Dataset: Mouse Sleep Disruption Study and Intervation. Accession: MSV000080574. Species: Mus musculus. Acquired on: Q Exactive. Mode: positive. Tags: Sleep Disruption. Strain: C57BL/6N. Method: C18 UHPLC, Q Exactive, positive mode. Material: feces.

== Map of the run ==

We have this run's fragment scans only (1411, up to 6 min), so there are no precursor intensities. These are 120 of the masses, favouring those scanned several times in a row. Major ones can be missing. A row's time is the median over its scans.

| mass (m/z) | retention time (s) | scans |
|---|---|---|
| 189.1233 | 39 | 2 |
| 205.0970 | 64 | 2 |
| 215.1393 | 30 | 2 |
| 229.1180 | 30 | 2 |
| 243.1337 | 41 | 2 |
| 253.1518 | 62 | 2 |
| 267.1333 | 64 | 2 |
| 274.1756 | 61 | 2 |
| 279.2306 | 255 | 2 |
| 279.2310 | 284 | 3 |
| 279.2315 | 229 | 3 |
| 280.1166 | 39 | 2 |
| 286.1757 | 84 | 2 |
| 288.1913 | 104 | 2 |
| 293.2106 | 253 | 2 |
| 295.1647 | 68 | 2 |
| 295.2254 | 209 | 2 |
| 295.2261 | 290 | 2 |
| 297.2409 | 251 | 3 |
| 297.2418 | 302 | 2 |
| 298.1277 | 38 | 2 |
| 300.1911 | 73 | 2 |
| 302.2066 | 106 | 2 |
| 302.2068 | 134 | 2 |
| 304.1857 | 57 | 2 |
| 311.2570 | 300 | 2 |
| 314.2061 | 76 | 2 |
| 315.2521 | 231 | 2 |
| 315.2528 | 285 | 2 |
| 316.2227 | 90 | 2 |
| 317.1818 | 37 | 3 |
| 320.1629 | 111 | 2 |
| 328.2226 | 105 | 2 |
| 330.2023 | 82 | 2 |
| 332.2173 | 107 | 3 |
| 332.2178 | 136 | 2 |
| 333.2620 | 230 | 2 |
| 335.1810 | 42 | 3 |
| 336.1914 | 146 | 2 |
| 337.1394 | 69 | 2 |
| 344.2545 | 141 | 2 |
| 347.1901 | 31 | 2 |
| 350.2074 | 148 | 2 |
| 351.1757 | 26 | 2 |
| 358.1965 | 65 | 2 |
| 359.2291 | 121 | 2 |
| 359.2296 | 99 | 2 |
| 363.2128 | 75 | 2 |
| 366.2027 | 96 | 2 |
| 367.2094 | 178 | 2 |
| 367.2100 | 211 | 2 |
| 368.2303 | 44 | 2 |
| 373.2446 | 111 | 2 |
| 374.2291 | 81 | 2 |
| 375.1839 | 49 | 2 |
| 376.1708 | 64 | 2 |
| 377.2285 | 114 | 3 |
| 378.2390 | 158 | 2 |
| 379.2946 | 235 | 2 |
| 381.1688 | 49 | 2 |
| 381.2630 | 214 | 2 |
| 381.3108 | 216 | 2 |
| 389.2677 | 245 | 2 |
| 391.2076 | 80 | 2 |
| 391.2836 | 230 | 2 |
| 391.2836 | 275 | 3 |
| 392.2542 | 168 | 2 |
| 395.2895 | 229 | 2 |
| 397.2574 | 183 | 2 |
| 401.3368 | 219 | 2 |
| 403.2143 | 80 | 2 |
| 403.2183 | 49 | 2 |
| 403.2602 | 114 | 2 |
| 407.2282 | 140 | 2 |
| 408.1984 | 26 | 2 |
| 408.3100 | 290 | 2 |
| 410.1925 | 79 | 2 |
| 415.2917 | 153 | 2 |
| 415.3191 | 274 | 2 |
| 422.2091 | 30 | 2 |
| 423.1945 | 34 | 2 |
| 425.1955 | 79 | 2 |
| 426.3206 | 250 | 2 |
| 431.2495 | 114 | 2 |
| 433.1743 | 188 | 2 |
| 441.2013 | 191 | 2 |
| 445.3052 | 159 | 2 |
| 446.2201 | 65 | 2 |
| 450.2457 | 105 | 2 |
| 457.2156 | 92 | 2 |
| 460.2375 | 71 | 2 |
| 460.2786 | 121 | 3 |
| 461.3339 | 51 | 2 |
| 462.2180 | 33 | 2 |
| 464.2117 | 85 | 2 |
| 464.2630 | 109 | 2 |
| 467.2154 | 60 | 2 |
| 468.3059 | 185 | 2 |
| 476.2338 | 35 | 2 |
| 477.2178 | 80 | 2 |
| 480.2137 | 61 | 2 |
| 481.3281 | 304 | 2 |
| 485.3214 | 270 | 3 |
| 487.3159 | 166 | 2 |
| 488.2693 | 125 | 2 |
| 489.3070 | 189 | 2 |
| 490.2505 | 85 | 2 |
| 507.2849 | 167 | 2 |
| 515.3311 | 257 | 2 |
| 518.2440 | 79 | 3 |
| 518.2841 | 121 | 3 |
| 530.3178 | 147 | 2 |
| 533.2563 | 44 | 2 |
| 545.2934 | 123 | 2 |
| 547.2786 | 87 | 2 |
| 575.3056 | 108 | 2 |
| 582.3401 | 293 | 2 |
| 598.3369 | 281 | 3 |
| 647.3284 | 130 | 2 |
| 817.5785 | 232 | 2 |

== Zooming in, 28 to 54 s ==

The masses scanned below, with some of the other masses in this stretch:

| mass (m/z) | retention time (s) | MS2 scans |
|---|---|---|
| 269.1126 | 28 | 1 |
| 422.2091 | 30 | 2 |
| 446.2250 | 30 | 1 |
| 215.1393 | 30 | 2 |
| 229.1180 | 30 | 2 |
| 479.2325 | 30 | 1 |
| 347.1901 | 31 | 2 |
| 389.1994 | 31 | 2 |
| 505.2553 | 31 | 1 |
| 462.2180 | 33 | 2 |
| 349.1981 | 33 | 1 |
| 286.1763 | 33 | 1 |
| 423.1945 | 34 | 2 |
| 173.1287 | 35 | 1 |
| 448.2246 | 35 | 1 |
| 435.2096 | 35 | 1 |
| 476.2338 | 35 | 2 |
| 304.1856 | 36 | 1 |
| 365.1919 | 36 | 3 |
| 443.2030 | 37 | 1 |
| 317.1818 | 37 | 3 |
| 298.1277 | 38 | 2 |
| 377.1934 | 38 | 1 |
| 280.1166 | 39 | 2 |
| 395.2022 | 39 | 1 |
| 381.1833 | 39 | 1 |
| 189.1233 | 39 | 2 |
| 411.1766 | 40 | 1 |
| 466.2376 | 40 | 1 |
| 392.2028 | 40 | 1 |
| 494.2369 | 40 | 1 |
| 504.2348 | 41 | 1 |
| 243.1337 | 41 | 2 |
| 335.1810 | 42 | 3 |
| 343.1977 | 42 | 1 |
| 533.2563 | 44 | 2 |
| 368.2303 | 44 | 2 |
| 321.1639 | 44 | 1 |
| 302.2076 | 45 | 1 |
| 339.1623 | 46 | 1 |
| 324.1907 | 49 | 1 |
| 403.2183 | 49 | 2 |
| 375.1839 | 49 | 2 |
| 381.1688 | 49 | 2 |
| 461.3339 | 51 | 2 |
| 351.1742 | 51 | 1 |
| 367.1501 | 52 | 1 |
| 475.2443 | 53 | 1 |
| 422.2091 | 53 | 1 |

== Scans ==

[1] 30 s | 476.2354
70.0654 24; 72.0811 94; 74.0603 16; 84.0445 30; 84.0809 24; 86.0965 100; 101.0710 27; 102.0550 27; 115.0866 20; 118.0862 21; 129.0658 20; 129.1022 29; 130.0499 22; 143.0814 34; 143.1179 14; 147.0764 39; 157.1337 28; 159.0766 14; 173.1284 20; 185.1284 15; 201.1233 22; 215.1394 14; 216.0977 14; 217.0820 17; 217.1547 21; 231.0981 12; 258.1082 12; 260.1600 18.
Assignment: Ion C19H34N5O9+, likely [M+H]+ of C19H33N5O9; structure open. A better scan would help confirm this.
Fragment ions:
  70.0654 C4H8N+
  72.0811 C4H10N+
  74.0603 C3H8NO+
  84.0445 C4H6NO+
  84.0809 C5H10N+
  86.0965 C5H12N+
  101.0710 C4H9N2O+
  102.0550 C4H8NO2+
  115.0866 C5H11N2O+
  118.0862 C5H12NO2+
  129.0658 C5H9N2O2+
  130.0499 C5H8NO3+
  143.0814 C6H11N2O2+
  143.1179 C7H15N2O+
  147.0764 C5H11N2O3+
  157.1337 C8H17N2O+
  159.0766 C6H11N2O3+
  173.1284 C8H17N2O2+
  185.1284 C9H17N2O2+
  201.1233 C9H17N2O3+
  215.1394 C10H19N2O3+
  216.0977 C8H14N3O4+
  217.0820 C8H13N2O5+
  217.1547 C10H21N2O3+
  231.0981 C9H15N2O5+
  258.1082 C10H16N3O5+
  260.1600 C11H22N3O4+

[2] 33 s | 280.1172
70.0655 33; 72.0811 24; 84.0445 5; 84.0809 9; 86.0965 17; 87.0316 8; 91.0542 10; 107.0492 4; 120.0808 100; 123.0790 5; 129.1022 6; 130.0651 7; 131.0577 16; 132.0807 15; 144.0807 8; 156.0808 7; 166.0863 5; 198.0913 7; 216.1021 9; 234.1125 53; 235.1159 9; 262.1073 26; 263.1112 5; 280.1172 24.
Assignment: Likely metal adduct ion.

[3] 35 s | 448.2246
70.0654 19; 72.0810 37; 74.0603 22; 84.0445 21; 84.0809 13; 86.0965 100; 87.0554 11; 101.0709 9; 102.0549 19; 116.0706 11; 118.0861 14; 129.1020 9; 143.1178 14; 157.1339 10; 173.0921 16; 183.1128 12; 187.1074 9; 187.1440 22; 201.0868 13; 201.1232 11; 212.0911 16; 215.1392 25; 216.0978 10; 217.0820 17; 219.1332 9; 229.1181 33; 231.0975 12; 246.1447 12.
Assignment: Low-mass fragments fit 118.0861 C5H12NO2+, 116.0706 C5H10NO2+, 102.0549 C4H8NO2+, 101.0709 C4H9N2O+, 87.0554 C3H7N2O+, 86.0965 C5H12N+, 84.0809 C5H10N+, 84.0445 C4H6NO+, 74.0603 C3H8NO+, 72.0810 C4H10N+, 70.0654 C4H8N+. Possible markers: 86.0965 (leucine or isoleucine immonium), 84.0445 (glutamate or glutamine fragment), 70.0654 (proline immonium). No confident formula. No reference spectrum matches.

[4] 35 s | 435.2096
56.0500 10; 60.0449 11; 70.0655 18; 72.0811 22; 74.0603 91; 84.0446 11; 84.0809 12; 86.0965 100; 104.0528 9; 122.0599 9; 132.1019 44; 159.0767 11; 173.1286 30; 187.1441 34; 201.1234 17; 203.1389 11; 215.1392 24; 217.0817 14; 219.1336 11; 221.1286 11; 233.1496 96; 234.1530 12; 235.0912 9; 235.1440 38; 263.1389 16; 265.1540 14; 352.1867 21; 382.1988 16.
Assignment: Low-mass fragments fit 86.0965 C5H12N+, 84.0809 C5H10N+, 84.0446 C4H6NO+, 74.0603 C3H8NO+, 72.0811 C4H10N+, 70.0655 C4H8N+, 60.0449 C2H6NO+, 56.0500 C3H6N+. Possible markers: 86.0965 (leucine or isoleucine immonium), 70.0655 (proline immonium). No confident formula. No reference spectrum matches.

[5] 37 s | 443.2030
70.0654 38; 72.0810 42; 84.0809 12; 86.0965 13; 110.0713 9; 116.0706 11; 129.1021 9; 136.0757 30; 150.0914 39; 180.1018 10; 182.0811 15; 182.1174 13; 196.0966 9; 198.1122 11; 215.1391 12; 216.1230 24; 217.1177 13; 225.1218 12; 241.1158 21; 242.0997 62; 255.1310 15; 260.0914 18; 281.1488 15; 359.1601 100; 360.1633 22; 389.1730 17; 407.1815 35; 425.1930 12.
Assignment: Neutral losses: H2O to 425.1930, 2 H2O to 407.1815, 3 H2O to 389.1730, C6H10O5 to 281.1488. Low-mass fragments fit 116.0706 C5H10NO2+, 86.0965 C5H12N+, 84.0809 C5H10N+, 72.0810 C4H10N+, 70.0654 C4H8N+. Possible markers: 70.0654 (proline immonium). Formula candidates: C20H31N2O9+, score 0.36. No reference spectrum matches.

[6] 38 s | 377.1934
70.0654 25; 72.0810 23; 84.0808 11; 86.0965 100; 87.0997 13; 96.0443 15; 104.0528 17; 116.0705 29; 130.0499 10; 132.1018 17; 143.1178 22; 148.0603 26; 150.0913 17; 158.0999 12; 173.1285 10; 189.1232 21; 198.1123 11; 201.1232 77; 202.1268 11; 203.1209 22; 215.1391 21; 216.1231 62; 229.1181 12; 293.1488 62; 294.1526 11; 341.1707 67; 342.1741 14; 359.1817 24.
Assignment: Tentative composition C16H29N2O8+.
Fragment ions:
  70.0654 C4H8N+
  72.0810 C4H10N+
  84.0808 C5H10N+
  86.0965 C5H12N+
  96.0443 C5H6NO+
  116.0705 C5H10NO2+
  130.0499 C5H8NO3+
  132.1018 C6H14NO2+
  143.1178 C7H15N2O+
  148.0603 C5H10NO4+
  150.0913 C9H12NO+
  173.1285 C8H17N2O2+
  189.1232 C8H17N2O3+
  198.1123 C10H16NO3+
  201.1232 C9H17N2O3+
  215.1391 C10H19N2O3+
  216.1231 C10H18NO4+
  229.1181 C10H17N2O4+
  293.1488 C15H21N2O4+
  341.1707 C16H25N2O6+ (loss of 2 H2O)
  359.1817 C16H27N2O7+ (loss of H2O)

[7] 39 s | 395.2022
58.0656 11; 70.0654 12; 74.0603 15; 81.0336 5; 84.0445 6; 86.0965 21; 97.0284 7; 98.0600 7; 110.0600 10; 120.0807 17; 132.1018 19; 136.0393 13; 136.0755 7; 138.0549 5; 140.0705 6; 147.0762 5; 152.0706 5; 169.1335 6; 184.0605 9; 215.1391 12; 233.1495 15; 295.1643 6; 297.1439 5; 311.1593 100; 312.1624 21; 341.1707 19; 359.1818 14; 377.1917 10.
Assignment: Ion C16H31N2O9+, likely [M+H]+ of C16H30N2O9; structure open.
Fragment ions:
  58.0656 C3H8N+
  70.0654 C4H8N+
  74.0603 C3H8NO+
  81.0336 C5H5O+
  84.0445 C4H6NO+
  86.0965 C5H12N+
  97.0284 C5H5O2+
  98.0600 C5H8NO+
  110.0600 C6H8NO+
  132.1018 C6H14NO2+
  136.0393 C7H6NO2+
  136.0755 C8H10NO+
  138.0549 C7H8NO2+
  140.0705 C7H10NO2+
  147.0762 C5H11N2O3+
  152.0706 C8H10NO2+
  169.1335 C9H17N2O+
  184.0605 C8H10NO4+
  215.1391 C10H19N2O3+
  233.1495 C10H21N2O4+
  295.1643 C15H23N2O4+
  297.1439 C14H21N2O5+
  311.1593 C15H23N2O5+
  341.1707 C16H25N2O6+ (loss of 3 H2O)
  359.1818 C16H27N2O7+ (loss of 2 H2O)
  377.1917 C16H29N2O8+ (loss of H2O)

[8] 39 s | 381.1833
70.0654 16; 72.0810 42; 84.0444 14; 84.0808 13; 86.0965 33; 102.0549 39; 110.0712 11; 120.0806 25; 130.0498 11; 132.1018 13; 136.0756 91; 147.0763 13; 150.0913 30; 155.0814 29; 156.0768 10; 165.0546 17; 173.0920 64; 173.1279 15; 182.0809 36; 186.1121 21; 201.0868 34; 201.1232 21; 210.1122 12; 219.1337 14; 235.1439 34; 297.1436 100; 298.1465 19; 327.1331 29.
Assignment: Tentative composition C15H29N2O9+. A better scan would help confirm this.
Fragment ions:
  70.0654 C4H8N+
  72.0810 C4H10N+
  84.0444 C4H6NO+
  84.0808 C5H10N+
  86.0965 C5H12N+
  102.0549 C4H8NO2+
  130.0498 C5H8NO3+
  132.1018 C6H14NO2+
  136.0756 C8H10NO+
  147.0763 C5H11N2O3+
  150.0913 C9H12NO+
  155.0814 C7H11N2O2+
  165.0546 C9H9O3+
  173.0920 C7H13N2O3+
  173.1279 C8H17N2O2+
  182.0809 C9H12NO3+
  186.1121 C9H16NO3+
  201.0868 C8H13N2O4+
  201.1232 C9H17N2O3+
  219.1337 C9H19N2O4+
  235.1439 C13H19N2O2+
  297.1436 C14H21N2O5+

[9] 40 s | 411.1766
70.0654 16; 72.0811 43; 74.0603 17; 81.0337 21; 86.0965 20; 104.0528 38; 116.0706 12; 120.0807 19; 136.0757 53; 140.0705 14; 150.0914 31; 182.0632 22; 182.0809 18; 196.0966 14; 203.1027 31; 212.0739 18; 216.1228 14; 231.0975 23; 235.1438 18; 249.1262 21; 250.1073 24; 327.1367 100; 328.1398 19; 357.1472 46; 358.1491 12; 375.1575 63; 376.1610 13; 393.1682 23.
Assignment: Tentative composition C19H27N2O8+. A better scan would help confirm this.
Candidates for C19H26N2O8 [M+H]+, with the chance of each:
  O=C(O)C1CCCN1C(=O)C(Cc1ccc(O)cc1)NCC1(O)OCC(O)C1O (in silico): 11%
  other: 89%
Fragment ions:
  70.0654 C4H8N+
  72.0811 C4H10N+
  74.0603 C3H8NO+
  81.0337 C5H5O+
  86.0965 C5H12N+
  116.0706 C5H10NO2+
  136.0757 C8H10NO+
  140.0705 C7H10NO2+
  150.0914 C9H12NO+
  182.0809 C9H12NO3+
  196.0966 C10H14NO3+
  203.1027 C8H15N2O4+
  216.1228 C10H18NO4+
  231.0975 C9H15N2O5+
  235.1438 C13H19N2O2+
  249.1262 C18H17O+
  250.1073 C13H16NO4+
  357.1472 C19H21N2O5+ (loss of 3 H2O)
  375.1575 C19H23N2O6+ (loss of 2 H2O)
  393.1682 C19H25N2O7+ (loss of H2O)

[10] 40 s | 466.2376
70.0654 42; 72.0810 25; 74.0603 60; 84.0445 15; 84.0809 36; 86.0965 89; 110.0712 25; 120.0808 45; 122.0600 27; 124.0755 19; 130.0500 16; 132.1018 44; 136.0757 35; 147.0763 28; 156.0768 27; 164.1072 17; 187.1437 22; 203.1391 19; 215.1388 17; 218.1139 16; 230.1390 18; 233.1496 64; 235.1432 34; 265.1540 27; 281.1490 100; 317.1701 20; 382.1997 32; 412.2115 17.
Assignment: Low-mass fragments fit 130.0500 C5H8NO3+, 86.0965 C5H12N+, 84.0809 C5H10N+, 84.0445 C4H6NO+, 74.0603 C3H8NO+, 72.0810 C4H10N+, 70.0654 C4H8N+. Possible markers: 86.0965 (leucine or isoleucine immonium), 84.0809 (lysine or pipecolate immonium), 70.0654 (proline immonium). No confident formula. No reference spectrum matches.

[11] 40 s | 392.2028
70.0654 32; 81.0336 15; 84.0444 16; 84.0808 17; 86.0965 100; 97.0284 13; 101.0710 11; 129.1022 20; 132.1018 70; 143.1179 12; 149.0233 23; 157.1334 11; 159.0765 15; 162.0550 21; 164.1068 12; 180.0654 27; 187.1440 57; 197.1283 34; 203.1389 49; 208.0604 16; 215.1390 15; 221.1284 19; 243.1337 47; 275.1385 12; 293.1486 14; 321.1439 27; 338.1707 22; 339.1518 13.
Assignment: Neutral losses: 3 H2O to 338.1707. Low-mass fragments fit 101.0710 C4H9N2O+, 86.0965 C5H12N+, 84.0808 C5H10N+, 84.0444 C4H6NO+, 70.0654 C4H8N+. Possible markers: 86.0965 (leucine or isoleucine immonium), 84.0808 (lysine or pipecolate immonium), 84.0444 (glutamate or glutamine fragment). Formula candidates: C16H30N3O8+, score 0.22. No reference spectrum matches.

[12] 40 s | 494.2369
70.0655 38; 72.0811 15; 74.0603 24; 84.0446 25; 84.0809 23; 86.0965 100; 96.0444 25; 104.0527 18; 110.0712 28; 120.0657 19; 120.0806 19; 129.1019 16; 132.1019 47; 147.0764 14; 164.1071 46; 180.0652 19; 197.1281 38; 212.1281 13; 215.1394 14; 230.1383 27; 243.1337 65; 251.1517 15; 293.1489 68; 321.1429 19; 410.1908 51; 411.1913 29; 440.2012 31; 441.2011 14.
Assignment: Low-mass fragments fit 86.0965 C5H12N+, 84.0809 C5H10N+, 84.0446 C4H6NO+, 74.0603 C3H8NO+, 72.0811 C4H10N+, 70.0655 C4H8N+. Possible markers: 86.0965 (leucine or isoleucine immonium), 84.0809 (lysine or pipecolate immonium), 84.0446 (glutamate or glutamine fragment). No confident formula. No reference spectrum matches.

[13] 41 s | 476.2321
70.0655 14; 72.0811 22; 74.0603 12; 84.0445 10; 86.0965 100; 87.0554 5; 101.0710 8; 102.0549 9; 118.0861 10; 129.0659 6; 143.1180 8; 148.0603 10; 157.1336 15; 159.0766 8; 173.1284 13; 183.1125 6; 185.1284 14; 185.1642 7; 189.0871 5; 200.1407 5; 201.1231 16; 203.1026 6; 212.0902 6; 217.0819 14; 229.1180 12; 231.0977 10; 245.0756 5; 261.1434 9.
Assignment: Tentative composition C19H34N5O9+. A better scan would help confirm this.
Fragment ions:
  70.0655 C4H8N+
  72.0811 C4H10N+
  74.0603 C3H8NO+
  84.0445 C4H6NO+
  86.0965 C5H12N+
  87.0554 C3H7N2O+
  101.0710 C4H9N2O+
  102.0549 C4H8NO2+
  118.0861 C5H12NO2+
  129.0659 C5H9N2O2+
  143.1180 C7H15N2O+
  148.0603 C5H10NO4+
  157.1336 C8H17N2O+
  159.0766 C6H11N2O3+
  173.1284 C8H17N2O2+
  183.1125 C9H15N2O2+
  185.1284 C9H17N2O2+
  185.1642 C10H21N2O+
  189.0871 C7H13N2O4+
  201.1231 C9H17N2O3+
  203.1026 C8H15N2O4+
  217.0819 C8H13N2O5+
  229.1180 C10H17N2O4+
  231.0977 C9H15N2O5+
  245.0756 C9H13N2O6+
  261.1434 C11H21N2O5+

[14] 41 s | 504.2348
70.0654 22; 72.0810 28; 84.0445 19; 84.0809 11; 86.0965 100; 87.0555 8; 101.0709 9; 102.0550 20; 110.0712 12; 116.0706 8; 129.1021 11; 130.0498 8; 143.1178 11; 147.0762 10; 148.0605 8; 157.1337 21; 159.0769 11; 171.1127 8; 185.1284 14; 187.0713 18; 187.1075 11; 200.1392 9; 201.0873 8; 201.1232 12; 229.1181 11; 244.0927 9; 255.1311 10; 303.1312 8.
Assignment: Low-mass fragments fit 130.0498 C5H8NO3+, 116.0706 C5H10NO2+, 102.0550 C4H8NO2+, 101.0709 C4H9N2O+, 87.0555 C3H7N2O+, 86.0965 C5H12N+, 84.0809 C5H10N+, 84.0445 C4H6NO+, 72.0810 C4H10N+, 70.0654 C4H8N+. Possible markers: 86.0965 (leucine or isoleucine immonium), 84.0445 (glutamate or glutamine fragment), 70.0654 (proline immonium). No confident formula. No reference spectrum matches.

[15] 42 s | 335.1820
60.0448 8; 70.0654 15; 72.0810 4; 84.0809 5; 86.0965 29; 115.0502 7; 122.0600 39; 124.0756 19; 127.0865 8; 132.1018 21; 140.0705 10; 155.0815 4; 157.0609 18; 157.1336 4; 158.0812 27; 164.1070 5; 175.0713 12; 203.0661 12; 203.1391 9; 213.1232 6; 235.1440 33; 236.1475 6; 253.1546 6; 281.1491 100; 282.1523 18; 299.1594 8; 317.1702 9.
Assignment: Ion C14H27N2O7+, likely [M+H]+ of C14H26N2O7; structure open.
Fragment ions:
  60.0448 C2H6NO+
  70.0654 C4H8N+
  72.0810 C4H10N+
  84.0809 C5H10N+
  86.0965 C5H12N+
  115.0502 C4H7N2O2+
  122.0600 C7H8NO+
  124.0756 C7H10NO+
  127.0865 C6H11N2O+
  132.1018 C6H14NO2+
  140.0705 C7H10NO2+
  155.0815 C7H11N2O2+
  157.0609 C6H9N2O3+
  157.1336 C8H17N2O+
  158.0812 C7H12NO3+
  164.1070 C10H14NO+
  175.0713 C6H11N2O4+
  203.0661 C7H11N2O5+
  203.1391 C9H19N2O3+
  213.1232 C10H17N2O3+
  235.1440 C13H19N2O2+
  253.1546 C13H21N2O3+
  281.1491 C14H21N2O4+ (loss of 3 H2O)
  299.1594 C14H23N2O5+ (loss of 2 H2O)
  317.1702 C14H25N2O6+ (loss of H2O)

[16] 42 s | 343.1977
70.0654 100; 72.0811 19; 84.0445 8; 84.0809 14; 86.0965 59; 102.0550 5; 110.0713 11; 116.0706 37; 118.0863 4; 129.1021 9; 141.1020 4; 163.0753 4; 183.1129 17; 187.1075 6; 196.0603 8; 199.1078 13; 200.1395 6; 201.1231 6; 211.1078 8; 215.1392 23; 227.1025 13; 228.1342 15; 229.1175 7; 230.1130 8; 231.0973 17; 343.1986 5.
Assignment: [M+H]+ of C15H26N4O5; a weak lead is Leu-Asn-Pro, CC(C)CC(N)C(=O)NC(CC(N)=O)C(=O)N1CCCC1C(=O)O or something close to it.
Candidates for C15H26N4O5 [M+H]+, with the chance of each:
  Leu-Asn-Pro, CC(C)CC(N)C(=O)NC(CC(N)=O)C(=O)N1CCCC1C(=O)O: 38%
  Ile-Asn-Pro, CCC(C)C(N)C(=O)NC(CC(N)=O)C(=O)N1CCCC1C(=O)O: 7%
  other: 55%
Fragment ions:
  70.0654 C4H8N+
  72.0811 C4H10N+
  84.0445 C4H6NO+
  84.0809 C5H10N+
  86.0965 C5H12N+
  102.0550 C4H8NO2+
  110.0713 C5H8N3+
  116.0706 C5H10NO2+
  118.0863 C5H12NO2+
  141.1020 C7H13N2O+
  163.0753 C10H11O2+
  183.1129 C9H15N2O2+
  187.1075 C8H15N2O3+
  196.0603 C9H10NO4+
  199.1078 C9H15N2O3+
  200.1395 C9H18N3O2+
  201.1231 C9H17N2O3+
  211.1078 C10H15N2O3+
  215.1392 C10H19N2O3+
  227.1025 C10H15N2O4+
  228.1342 C10H18N3O3+
  229.1175 C10H17N2O4+
  230.1130 C9H16N3O4+
  231.0973 C9H15N2O5+
  343.1986 precursor

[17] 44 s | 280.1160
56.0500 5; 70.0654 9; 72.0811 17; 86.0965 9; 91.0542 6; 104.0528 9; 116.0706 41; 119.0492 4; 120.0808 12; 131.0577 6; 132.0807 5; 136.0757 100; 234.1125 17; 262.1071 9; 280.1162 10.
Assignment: The ion is C14H18NO5+. Class: Carboxylic acids and derivatives. A better scan would help confirm this.
Fragment ions:
  56.0500 C3H6N+
  70.0654 C4H8N+
  72.0811 C4H10N+
  86.0965 C5H12N+
  91.0542 C7H7+
  116.0706 C5H10NO2+
  119.0492 C8H7O+
  132.0807 C9H10N+
  136.0757 C8H10NO+
  234.1125 C13H16NO3+ (loss of CH2O2)
  262.1071 C14H16NO4+ (loss of H2O)
  280.1162 precursor

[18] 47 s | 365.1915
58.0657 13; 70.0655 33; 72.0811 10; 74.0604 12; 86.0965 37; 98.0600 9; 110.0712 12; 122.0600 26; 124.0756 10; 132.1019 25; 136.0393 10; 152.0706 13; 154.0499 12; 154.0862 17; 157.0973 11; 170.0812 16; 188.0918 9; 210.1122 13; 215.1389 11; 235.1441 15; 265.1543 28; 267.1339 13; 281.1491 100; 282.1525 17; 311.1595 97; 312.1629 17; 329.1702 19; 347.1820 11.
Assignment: Ion C15H29N2O8+, likely [M+H]+ of C15H28N2O8; structure open.
Fragment ions:
  58.0657 C3H8N+
  70.0655 C4H8N+
  72.0811 C4H10N+
  74.0604 C3H8NO+
  86.0965 C5H12N+
  98.0600 C5H8NO+
  122.0600 C7H8NO+
  124.0756 C7H10NO+
  132.1019 C6H14NO2+
  136.0393 C7H6NO2+
  152.0706 C8H10NO2+
  154.0499 C7H8NO3+
  154.0862 C8H12NO2+
  157.0973 C7H13N2O2+
  170.0812 C8H12NO3+
  188.0918 C8H14NO4+
  215.1389 C10H19N2O3+
  235.1441 C13H19N2O2+
  265.1543 C14H21N2O3+
  267.1339 C13H19N2O4+
  281.1491 C14H21N2O4+
  311.1595 C15H23N2O5+ (loss of 3 H2O)
  329.1702 C15H25N2O6+ (loss of 2 H2O)
  347.1820 C15H27N2O7+ (loss of H2O)

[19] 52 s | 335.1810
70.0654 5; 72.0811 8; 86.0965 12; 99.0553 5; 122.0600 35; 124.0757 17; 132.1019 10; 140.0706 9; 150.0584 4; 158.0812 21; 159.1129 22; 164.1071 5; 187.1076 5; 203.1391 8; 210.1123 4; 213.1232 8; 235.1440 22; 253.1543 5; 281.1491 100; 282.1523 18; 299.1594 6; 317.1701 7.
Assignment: Ion C14H27N2O7+, likely [M+H]+ of C14H26N2O7; structure open.
Fragment ions:
  70.0654 C4H8N+
  72.0811 C4H10N+
  86.0965 C5H12N+
  99.0553 C4H7N2O+
  122.0600 C7H8NO+
  124.0757 C7H10NO+
  132.1019 C6H14NO2+
  140.0706 C7H10NO2+
  158.0812 C7H12NO3+
  159.1129 C7H15N2O2+
  164.1071 C10H14NO+
  187.1076 C8H15N2O3+
  203.1391 C9H19N2O3+
  210.1123 C11H16NO3+
  213.1232 C10H17N2O3+
  235.1440 C13H19N2O2+
  253.1543 C13H21N2O3+
  281.1491 C14H21N2O4+ (loss of 3 H2O)
  299.1594 C14H23N2O5+ (loss of 2 H2O)
  317.1701 C14H25N2O6+ (loss of H2O)

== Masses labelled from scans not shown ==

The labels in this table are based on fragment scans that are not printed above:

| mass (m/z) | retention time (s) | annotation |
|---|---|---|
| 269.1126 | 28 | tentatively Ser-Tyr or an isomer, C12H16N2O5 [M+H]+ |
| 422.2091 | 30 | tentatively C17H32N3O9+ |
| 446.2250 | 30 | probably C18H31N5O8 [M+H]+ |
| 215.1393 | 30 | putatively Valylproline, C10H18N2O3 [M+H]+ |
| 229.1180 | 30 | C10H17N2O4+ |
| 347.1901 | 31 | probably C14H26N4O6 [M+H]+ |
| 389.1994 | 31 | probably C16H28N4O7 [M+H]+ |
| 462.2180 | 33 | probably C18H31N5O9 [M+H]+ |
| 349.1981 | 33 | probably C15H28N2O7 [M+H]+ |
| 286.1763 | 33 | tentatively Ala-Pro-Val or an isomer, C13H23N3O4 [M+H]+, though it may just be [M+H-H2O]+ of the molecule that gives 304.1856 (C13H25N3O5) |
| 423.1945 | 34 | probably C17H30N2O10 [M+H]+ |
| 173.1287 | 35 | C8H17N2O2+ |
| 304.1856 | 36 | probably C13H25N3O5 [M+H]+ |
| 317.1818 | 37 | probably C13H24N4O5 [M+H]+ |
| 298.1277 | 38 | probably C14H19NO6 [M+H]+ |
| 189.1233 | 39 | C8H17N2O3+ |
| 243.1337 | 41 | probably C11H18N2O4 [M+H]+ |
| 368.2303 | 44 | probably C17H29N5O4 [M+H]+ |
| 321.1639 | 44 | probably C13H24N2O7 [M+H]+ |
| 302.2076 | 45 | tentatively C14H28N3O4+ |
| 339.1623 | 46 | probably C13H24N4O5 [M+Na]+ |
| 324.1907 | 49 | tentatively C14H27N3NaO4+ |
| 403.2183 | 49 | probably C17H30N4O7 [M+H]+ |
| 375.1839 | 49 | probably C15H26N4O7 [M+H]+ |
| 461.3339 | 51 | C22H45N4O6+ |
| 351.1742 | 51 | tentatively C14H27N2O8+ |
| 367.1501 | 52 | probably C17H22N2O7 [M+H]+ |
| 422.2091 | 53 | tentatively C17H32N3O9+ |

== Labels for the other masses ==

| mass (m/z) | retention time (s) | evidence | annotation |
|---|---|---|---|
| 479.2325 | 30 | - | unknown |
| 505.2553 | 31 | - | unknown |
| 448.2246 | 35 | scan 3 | unknown |
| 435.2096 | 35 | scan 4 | unknown |
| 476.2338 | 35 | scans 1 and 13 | probably C19H33N5O9 [M+H]+ |
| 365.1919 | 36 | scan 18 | probably C15H28N2O8 [M+H]+ |
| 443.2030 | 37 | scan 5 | unknown |
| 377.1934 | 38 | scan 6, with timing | probably [M+H-H2O]+ of the molecule that gives 395.2022 (C16H30N2O9) |
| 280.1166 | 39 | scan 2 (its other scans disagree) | probably a metal adduct ion |
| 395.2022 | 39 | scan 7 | probably C16H30N2O9 [M+H]+ |
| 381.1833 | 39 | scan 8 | tentatively C15H29N2O9+ |
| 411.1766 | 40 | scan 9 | tentatively C19H27N2O8+ |
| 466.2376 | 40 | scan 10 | unknown |
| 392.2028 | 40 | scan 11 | unknown |
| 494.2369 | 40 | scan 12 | unknown |
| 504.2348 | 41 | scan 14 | unknown |
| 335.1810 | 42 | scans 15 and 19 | probably C14H26N2O7 [M+H]+ |
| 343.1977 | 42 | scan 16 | tentatively Leu-Asn-Pro or an isomer, C15H26N4O5 [M+H]+ |
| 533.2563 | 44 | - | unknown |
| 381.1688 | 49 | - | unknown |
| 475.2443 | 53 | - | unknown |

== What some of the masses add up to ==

- At 39 s, 2 masses probably come from one molecule, C16H30N2O9: 395.2022 [M+H]+ and 377.1934 [M+H-H2O]+.